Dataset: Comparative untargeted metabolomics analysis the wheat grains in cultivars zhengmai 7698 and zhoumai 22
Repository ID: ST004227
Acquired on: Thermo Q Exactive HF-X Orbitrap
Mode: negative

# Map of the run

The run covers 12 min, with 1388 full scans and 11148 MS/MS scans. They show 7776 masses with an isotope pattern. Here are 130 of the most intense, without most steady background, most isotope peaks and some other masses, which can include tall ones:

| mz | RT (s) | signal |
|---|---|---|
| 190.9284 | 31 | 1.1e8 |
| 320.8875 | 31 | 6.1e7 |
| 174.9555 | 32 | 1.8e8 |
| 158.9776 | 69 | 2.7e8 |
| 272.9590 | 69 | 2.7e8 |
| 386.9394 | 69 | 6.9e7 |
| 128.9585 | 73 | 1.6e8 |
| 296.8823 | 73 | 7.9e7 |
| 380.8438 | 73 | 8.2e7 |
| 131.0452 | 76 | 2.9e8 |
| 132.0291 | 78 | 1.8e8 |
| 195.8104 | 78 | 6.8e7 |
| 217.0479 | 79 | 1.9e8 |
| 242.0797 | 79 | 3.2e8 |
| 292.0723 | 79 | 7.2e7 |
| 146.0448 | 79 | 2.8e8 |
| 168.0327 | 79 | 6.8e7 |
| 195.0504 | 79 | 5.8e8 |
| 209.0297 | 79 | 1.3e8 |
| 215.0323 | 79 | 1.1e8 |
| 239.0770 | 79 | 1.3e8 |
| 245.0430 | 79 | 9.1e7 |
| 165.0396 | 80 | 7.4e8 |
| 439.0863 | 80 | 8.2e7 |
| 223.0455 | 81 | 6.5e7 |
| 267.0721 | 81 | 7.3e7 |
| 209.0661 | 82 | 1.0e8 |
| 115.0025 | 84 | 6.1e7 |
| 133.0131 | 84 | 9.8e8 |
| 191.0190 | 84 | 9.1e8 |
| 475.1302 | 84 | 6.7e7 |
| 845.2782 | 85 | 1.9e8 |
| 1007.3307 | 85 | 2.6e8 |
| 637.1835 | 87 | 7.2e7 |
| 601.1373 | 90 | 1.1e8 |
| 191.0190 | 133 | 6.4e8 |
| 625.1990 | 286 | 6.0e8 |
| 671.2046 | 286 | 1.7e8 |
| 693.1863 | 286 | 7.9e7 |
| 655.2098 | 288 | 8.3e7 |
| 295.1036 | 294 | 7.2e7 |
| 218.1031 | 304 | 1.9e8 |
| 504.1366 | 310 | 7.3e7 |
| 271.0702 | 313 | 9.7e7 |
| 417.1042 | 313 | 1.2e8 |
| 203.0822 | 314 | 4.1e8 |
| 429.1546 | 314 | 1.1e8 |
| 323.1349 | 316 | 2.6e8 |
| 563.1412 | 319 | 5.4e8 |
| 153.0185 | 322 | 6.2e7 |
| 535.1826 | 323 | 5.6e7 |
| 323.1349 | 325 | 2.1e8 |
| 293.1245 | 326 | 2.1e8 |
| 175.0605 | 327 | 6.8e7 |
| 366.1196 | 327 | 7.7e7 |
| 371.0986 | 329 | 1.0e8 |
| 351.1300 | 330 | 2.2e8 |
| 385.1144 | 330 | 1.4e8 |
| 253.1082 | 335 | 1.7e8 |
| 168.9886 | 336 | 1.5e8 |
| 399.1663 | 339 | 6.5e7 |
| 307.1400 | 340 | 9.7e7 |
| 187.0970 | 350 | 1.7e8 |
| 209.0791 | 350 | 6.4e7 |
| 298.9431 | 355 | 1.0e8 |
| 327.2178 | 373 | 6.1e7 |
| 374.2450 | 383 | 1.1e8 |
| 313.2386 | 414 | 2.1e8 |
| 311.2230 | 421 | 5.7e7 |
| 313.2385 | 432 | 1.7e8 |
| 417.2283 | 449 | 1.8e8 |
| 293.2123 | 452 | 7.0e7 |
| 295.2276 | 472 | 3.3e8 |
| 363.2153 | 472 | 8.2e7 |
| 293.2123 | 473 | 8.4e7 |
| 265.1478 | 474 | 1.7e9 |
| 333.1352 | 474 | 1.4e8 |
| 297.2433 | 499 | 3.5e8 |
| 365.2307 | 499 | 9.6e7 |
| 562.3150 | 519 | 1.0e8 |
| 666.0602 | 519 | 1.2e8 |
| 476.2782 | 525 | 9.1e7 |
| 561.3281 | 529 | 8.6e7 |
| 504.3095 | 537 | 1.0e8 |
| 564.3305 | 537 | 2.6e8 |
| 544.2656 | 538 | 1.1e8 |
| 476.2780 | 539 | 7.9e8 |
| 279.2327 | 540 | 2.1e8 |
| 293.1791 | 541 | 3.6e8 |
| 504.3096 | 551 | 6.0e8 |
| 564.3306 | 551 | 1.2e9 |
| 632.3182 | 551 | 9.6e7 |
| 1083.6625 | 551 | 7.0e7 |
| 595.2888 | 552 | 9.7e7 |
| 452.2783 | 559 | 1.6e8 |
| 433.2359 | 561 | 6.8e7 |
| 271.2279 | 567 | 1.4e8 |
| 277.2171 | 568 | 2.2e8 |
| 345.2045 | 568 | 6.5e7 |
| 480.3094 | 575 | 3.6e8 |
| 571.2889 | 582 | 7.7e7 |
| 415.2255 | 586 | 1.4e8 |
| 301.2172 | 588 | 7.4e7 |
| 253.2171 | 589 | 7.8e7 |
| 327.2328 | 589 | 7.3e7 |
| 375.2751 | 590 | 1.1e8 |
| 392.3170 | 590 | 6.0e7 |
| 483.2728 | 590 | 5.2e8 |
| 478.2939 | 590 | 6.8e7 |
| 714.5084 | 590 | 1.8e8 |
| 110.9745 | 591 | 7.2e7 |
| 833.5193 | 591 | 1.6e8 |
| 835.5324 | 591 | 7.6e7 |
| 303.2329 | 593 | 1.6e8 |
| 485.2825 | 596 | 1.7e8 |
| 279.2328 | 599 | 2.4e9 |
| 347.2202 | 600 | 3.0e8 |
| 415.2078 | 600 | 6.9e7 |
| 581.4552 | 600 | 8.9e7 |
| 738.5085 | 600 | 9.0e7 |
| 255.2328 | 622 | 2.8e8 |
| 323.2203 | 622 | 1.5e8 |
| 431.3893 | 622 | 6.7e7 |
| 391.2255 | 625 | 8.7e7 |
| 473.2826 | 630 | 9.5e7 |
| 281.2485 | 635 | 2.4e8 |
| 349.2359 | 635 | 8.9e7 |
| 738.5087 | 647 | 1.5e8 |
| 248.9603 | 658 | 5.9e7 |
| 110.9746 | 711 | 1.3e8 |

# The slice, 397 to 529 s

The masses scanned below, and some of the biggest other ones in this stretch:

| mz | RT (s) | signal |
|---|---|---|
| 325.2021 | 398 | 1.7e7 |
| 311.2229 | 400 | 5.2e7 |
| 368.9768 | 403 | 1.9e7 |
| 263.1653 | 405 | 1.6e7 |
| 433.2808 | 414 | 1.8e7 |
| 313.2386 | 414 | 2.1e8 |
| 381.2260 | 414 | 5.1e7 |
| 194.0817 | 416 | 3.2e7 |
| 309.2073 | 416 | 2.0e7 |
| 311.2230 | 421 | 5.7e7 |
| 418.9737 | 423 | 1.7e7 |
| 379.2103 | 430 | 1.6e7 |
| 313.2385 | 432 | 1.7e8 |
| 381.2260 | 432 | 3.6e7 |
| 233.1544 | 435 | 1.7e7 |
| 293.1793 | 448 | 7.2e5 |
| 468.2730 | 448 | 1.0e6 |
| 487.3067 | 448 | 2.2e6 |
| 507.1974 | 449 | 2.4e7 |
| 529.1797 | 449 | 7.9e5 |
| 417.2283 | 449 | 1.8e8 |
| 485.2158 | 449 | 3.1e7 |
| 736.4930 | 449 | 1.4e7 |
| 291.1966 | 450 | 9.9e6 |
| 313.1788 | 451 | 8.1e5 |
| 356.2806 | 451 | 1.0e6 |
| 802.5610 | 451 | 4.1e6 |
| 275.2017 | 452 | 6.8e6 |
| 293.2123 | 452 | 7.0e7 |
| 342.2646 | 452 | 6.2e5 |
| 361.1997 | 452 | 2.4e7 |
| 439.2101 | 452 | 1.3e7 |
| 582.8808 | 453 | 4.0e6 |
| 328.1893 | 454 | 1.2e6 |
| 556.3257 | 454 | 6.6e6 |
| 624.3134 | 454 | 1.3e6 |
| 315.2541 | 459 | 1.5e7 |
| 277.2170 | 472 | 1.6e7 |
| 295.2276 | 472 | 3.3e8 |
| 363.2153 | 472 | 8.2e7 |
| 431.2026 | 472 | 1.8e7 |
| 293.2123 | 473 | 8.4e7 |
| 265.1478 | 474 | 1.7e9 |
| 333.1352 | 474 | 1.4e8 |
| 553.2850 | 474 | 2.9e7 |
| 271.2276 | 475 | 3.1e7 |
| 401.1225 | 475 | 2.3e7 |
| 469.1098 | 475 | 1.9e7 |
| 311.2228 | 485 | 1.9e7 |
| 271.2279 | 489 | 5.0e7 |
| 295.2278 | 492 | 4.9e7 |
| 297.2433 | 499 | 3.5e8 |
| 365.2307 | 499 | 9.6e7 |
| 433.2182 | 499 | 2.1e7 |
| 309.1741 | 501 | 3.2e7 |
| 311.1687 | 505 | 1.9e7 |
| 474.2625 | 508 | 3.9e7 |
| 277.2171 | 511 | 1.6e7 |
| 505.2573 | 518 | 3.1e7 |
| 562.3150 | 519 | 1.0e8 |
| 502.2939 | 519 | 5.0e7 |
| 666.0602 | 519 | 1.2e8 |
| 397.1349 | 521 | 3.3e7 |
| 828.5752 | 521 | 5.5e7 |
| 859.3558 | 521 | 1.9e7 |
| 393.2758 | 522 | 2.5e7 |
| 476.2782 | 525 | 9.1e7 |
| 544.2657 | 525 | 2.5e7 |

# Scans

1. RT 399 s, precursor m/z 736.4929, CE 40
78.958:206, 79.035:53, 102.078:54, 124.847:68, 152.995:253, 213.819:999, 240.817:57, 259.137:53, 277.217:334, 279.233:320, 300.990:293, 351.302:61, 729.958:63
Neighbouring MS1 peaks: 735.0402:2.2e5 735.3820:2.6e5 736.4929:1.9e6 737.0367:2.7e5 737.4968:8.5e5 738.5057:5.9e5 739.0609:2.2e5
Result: Tentative composition C41H71NO8P-. A better scan would help confirm this.

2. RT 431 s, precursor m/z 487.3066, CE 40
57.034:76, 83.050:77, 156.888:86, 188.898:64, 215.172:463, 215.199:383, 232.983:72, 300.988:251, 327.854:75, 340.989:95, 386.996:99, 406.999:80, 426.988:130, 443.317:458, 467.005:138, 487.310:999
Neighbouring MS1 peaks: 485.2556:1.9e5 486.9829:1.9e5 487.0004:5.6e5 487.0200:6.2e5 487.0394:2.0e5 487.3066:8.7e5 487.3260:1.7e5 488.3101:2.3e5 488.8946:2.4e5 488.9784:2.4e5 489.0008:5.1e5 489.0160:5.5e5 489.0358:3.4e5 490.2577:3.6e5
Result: Unknown. The spectrum may be mixed.

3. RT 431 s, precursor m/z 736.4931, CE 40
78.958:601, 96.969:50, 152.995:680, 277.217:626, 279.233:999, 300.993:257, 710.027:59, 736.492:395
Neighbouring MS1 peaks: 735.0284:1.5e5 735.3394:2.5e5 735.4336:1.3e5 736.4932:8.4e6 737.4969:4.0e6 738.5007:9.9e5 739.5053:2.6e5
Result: Ion formula C41H71NO8P-; adduct and structure open.

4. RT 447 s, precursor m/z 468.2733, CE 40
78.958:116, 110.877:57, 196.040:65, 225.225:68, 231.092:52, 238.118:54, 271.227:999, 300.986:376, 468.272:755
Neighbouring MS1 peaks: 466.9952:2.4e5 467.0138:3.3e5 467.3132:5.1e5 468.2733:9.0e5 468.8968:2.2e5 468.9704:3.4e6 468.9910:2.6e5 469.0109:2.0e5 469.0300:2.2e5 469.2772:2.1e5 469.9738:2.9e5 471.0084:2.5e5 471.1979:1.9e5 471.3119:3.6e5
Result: Ion formula C21H43NO8P-; adduct and structure open. The spectrum may be mixed.

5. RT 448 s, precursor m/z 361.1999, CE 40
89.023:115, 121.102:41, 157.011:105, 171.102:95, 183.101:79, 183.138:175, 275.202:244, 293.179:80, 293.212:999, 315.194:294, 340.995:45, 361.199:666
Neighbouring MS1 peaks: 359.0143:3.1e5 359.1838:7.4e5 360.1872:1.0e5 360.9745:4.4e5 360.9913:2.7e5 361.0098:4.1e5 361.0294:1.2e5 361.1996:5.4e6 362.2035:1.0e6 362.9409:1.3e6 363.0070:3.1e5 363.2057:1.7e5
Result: Ion formula C19H30NaO5-; adduct and structure open. Another ion of the same compound would help confirm this.

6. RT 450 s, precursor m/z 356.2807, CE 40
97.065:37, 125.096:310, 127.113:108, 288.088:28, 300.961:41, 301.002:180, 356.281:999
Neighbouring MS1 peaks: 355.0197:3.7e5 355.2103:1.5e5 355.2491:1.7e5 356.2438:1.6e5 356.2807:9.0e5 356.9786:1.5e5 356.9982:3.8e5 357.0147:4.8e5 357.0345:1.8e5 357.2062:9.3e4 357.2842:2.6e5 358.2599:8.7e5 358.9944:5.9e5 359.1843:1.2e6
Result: No confident match or formula. The spectrum may be mixed.

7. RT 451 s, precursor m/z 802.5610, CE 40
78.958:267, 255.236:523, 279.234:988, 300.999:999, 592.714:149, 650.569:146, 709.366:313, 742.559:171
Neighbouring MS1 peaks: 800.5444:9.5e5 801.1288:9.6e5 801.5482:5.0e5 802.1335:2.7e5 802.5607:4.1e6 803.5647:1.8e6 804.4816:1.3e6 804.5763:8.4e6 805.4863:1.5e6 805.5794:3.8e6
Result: Ion formula C43H81NO10P-; adduct and structure open. A better scan would help confirm this.

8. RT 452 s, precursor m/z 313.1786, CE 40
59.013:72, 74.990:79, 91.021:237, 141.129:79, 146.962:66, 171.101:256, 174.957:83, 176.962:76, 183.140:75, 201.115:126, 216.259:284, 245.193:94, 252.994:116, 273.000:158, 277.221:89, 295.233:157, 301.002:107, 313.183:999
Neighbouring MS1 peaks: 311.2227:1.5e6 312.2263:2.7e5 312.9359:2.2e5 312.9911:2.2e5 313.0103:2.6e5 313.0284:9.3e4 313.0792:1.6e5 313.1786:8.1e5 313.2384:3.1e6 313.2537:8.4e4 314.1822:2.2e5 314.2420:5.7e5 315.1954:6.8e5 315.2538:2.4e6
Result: Tentative composition C18H26NaO3-. Another ion of the same compound would help confirm this. The spectrum may be mixed.

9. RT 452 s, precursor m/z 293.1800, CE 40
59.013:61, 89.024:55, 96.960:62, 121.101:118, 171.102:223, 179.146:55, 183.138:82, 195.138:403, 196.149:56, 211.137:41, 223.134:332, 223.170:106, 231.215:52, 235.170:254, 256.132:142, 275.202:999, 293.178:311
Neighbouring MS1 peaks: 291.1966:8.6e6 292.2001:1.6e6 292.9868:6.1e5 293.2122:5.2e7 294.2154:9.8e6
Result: Unassigned. The spectrum may be mixed.

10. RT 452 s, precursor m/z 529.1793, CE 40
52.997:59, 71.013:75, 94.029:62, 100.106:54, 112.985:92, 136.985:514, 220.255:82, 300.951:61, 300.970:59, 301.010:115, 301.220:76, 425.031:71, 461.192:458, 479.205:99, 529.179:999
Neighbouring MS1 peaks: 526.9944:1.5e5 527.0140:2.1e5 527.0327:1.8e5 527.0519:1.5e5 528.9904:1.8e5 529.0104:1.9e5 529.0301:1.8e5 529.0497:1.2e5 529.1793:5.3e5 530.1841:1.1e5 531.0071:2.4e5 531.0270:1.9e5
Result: Unassigned. The spectrum may be mixed.

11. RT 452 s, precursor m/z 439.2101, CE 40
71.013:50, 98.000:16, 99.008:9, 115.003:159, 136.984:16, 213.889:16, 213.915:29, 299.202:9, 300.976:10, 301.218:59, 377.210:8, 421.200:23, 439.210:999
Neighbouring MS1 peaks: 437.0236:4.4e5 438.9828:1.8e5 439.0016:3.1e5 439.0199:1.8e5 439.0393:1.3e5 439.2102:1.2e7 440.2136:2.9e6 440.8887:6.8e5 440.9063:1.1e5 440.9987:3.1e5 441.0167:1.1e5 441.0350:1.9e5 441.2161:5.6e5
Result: Unknown.

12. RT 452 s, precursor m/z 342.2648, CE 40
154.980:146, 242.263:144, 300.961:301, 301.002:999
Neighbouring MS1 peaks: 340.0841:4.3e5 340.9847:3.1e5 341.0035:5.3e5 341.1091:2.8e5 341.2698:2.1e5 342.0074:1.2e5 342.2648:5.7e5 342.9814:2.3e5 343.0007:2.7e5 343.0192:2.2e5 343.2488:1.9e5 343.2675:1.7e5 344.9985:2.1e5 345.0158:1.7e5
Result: Ion formula C19H36NO4-; adduct and structure open. A better scan would help confirm this. Some main peaks are unassigned, so the spectrum may be mixed. The spectrum may be mixed.

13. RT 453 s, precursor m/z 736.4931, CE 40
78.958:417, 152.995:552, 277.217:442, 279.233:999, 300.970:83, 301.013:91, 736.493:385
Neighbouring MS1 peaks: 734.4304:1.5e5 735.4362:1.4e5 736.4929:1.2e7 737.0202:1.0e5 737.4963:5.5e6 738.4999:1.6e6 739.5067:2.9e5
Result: Ion formula C41H71NO8P-; adduct and structure open.

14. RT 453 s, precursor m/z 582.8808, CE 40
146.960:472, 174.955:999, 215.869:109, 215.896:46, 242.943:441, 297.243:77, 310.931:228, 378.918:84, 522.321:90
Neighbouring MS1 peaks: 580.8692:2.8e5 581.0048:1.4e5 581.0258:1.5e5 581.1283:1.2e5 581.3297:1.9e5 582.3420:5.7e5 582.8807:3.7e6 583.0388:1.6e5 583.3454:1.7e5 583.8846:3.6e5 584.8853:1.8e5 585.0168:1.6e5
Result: Reads as inorganic or metal-containing ion. Confidence 0.80.

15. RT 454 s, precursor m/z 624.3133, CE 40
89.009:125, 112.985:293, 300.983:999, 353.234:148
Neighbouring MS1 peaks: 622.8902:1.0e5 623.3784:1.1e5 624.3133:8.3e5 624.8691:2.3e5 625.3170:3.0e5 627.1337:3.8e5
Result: Tentative composition C26H52NNaO12P-. Another ion of the same compound would help confirm this.

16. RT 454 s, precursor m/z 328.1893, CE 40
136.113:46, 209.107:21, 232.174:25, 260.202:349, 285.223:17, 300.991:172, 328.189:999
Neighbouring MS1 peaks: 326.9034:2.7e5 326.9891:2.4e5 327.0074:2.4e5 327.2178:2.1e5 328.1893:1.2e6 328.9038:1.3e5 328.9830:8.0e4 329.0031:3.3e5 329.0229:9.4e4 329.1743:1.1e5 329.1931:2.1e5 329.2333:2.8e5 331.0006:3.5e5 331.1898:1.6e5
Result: Tentative composition C18H27NNaO3-. Another ion of the same compound would help confirm this.

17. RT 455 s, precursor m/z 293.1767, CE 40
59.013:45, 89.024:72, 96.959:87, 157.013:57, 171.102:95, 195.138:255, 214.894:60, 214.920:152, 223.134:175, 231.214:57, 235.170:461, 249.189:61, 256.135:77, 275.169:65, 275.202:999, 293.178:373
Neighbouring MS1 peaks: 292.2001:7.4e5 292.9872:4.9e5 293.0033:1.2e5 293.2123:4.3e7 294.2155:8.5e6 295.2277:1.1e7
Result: No confident match or formula. The spectrum may be mixed.

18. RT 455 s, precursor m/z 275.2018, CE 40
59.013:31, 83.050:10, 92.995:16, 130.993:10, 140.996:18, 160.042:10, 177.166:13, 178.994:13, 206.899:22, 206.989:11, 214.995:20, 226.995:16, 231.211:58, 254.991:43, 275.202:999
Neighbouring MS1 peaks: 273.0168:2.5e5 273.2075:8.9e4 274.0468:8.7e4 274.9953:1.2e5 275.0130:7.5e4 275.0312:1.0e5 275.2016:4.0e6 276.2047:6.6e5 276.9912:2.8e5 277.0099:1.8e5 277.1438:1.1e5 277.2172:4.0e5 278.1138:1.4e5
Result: Losses from the precursor: CO2 to 231.211.

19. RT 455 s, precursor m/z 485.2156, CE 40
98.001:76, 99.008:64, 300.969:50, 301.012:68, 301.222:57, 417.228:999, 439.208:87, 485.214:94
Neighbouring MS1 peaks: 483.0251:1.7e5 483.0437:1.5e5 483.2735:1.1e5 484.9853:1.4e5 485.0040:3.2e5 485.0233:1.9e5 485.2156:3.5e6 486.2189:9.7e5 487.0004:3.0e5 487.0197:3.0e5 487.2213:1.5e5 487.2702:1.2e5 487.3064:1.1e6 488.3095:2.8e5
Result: Tentative composition C25H34NaO8-. Another ion of the same compound would help confirm this.

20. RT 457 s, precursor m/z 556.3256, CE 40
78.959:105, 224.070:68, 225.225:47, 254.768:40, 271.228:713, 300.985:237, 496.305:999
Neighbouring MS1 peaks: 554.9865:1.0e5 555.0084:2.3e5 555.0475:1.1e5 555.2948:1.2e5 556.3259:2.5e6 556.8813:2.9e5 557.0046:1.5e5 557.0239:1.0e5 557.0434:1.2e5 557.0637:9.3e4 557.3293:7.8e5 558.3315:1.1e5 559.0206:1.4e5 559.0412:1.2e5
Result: Ion formula C25H51NO10P-; adduct and structure open.

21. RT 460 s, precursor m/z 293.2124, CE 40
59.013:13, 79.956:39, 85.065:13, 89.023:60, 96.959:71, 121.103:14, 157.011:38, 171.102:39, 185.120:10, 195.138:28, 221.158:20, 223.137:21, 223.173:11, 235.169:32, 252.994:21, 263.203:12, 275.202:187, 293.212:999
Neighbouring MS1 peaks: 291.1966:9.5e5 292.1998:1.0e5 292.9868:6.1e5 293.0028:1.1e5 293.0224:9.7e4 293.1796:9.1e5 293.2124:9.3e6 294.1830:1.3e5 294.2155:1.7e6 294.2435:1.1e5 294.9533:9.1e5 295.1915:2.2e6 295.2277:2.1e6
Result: Ion C18H29O3-, likely [M-H]- of C18H30O3; structure open.

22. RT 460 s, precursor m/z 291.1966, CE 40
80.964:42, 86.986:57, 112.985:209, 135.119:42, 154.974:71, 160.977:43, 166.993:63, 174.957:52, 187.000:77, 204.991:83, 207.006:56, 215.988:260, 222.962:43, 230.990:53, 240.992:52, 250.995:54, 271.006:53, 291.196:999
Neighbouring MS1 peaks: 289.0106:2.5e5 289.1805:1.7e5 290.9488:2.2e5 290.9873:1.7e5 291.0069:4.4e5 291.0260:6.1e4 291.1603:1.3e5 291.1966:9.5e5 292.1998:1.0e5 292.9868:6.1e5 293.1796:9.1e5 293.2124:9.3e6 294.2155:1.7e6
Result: Tentative composition C18H27O3-. A better scan would help confirm this. The spectrum may be mixed.

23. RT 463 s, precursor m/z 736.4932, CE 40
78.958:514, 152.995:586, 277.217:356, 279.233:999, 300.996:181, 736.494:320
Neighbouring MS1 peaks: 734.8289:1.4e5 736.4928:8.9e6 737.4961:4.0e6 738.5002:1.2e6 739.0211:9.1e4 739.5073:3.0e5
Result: Tentative composition C41H71NO8P-. A better scan would help confirm this.

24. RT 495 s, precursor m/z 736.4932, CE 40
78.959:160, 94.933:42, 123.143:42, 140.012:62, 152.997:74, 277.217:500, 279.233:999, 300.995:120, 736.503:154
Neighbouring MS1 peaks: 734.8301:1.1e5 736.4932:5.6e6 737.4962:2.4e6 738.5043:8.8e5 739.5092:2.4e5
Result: Tentative composition C41H71NO8P-. A better scan would help confirm this.

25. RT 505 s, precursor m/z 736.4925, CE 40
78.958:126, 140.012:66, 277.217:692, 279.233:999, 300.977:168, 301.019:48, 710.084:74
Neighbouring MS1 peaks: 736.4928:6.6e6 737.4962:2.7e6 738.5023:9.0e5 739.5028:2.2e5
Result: Ion formula C41H71NO8P-; adduct and structure open.

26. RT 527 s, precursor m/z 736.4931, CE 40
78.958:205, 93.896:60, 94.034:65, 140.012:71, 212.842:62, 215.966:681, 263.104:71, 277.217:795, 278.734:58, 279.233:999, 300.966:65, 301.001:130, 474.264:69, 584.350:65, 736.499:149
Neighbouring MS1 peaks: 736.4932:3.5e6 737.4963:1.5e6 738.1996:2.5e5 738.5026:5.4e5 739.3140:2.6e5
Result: Ion formula C41H71NO8P-; adduct and structure open.

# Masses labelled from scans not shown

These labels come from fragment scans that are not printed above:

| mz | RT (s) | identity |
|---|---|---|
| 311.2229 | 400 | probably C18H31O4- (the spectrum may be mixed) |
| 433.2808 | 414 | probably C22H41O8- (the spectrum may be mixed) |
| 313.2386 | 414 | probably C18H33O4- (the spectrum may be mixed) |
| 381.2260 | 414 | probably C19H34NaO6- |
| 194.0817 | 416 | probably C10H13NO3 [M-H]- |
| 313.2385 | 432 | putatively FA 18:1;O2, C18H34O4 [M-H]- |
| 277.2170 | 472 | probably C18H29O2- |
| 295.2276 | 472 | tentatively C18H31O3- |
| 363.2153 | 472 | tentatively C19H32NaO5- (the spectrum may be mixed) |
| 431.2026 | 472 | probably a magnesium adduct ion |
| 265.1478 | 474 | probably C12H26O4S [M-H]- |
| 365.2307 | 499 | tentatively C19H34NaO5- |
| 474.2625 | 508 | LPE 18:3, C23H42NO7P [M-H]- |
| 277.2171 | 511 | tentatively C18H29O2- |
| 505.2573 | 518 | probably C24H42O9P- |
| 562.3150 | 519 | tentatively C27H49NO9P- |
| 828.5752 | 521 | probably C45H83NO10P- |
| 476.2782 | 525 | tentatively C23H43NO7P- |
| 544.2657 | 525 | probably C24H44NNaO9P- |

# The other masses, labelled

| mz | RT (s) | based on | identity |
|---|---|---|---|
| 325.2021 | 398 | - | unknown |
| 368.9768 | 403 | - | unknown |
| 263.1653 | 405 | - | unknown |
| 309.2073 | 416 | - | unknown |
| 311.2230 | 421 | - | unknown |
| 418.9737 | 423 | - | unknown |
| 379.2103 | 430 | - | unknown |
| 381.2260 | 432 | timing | probably [M-H+HCOONa]- of the molecule that gives 313.2385 (putatively FA 18:1;O2) |
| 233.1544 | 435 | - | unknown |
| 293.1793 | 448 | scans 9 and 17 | unknown |
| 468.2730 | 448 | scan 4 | probably C21H43NO8P- (the spectrum may be mixed) |
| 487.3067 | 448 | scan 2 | unknown |
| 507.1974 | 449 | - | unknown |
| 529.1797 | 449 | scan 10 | unknown |
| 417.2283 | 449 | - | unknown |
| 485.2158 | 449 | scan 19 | tentatively C25H34NaO8- |
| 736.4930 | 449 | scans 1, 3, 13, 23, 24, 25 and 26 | tentatively C41H71NO8P- |
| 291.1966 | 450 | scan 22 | tentatively C18H27O3- (the spectrum may be mixed) |
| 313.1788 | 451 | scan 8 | tentatively C18H26NaO3- (the spectrum may be mixed) |
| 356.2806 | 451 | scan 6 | unknown |
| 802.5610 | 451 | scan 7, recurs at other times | probably C43H81NO10P- (perhaps background, or a peak's tail) |
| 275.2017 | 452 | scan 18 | unknown |
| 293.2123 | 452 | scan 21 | probably C18H30O3 [M-H]- |
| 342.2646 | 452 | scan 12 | probably C19H36NO4- (the spectrum may be mixed) |
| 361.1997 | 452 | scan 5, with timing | probably [M-H+HCOONa]- of the molecule that gives 293.2123 (C18H30O3) |
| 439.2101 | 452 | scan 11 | unknown |
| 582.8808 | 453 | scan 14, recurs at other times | probably an inorganic or metal-containing ion (perhaps background, or a peak's tail) |
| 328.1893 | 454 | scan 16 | tentatively C18H27NNaO3- |
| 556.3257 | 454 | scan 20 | probably C25H51NO10P- |
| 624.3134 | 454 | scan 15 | tentatively C26H52NNaO12P- |
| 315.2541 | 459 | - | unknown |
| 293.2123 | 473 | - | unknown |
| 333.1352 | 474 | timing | probably [M-H+HCOONa]- of the molecule that gives 265.1478 (C12H26O4S) |
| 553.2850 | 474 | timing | probably [2M+Na-2H]- of the molecule that gives 265.1478 (C12H26O4S) |
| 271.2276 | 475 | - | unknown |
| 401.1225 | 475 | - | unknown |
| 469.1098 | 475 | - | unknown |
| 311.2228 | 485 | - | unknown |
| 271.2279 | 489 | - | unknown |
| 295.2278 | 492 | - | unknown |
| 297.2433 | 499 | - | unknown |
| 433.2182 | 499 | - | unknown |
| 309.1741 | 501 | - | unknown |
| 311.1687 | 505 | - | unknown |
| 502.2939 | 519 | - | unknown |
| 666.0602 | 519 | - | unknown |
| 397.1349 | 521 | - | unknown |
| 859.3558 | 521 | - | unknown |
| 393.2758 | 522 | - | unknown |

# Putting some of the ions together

- At 432 s, 2 masses probably come from one molecule, putatively FA 18:1;O2 (C18H34O4): 313.2385 [M-H]- and 381.2260 [M-H+HCOONa]-.
- At 452 s, 2 masses probably come from one molecule, C18H30O3: 293.2123 [M-H]- and 361.1997 [M-H+HCOONa]-.
- At 474 s, 3 masses probably come from one molecule, C12H26O4S: 265.1478 [M-H]-, 333.1352 [M-H+HCOONa]- and 553.2850 [2M+Na-2H]-.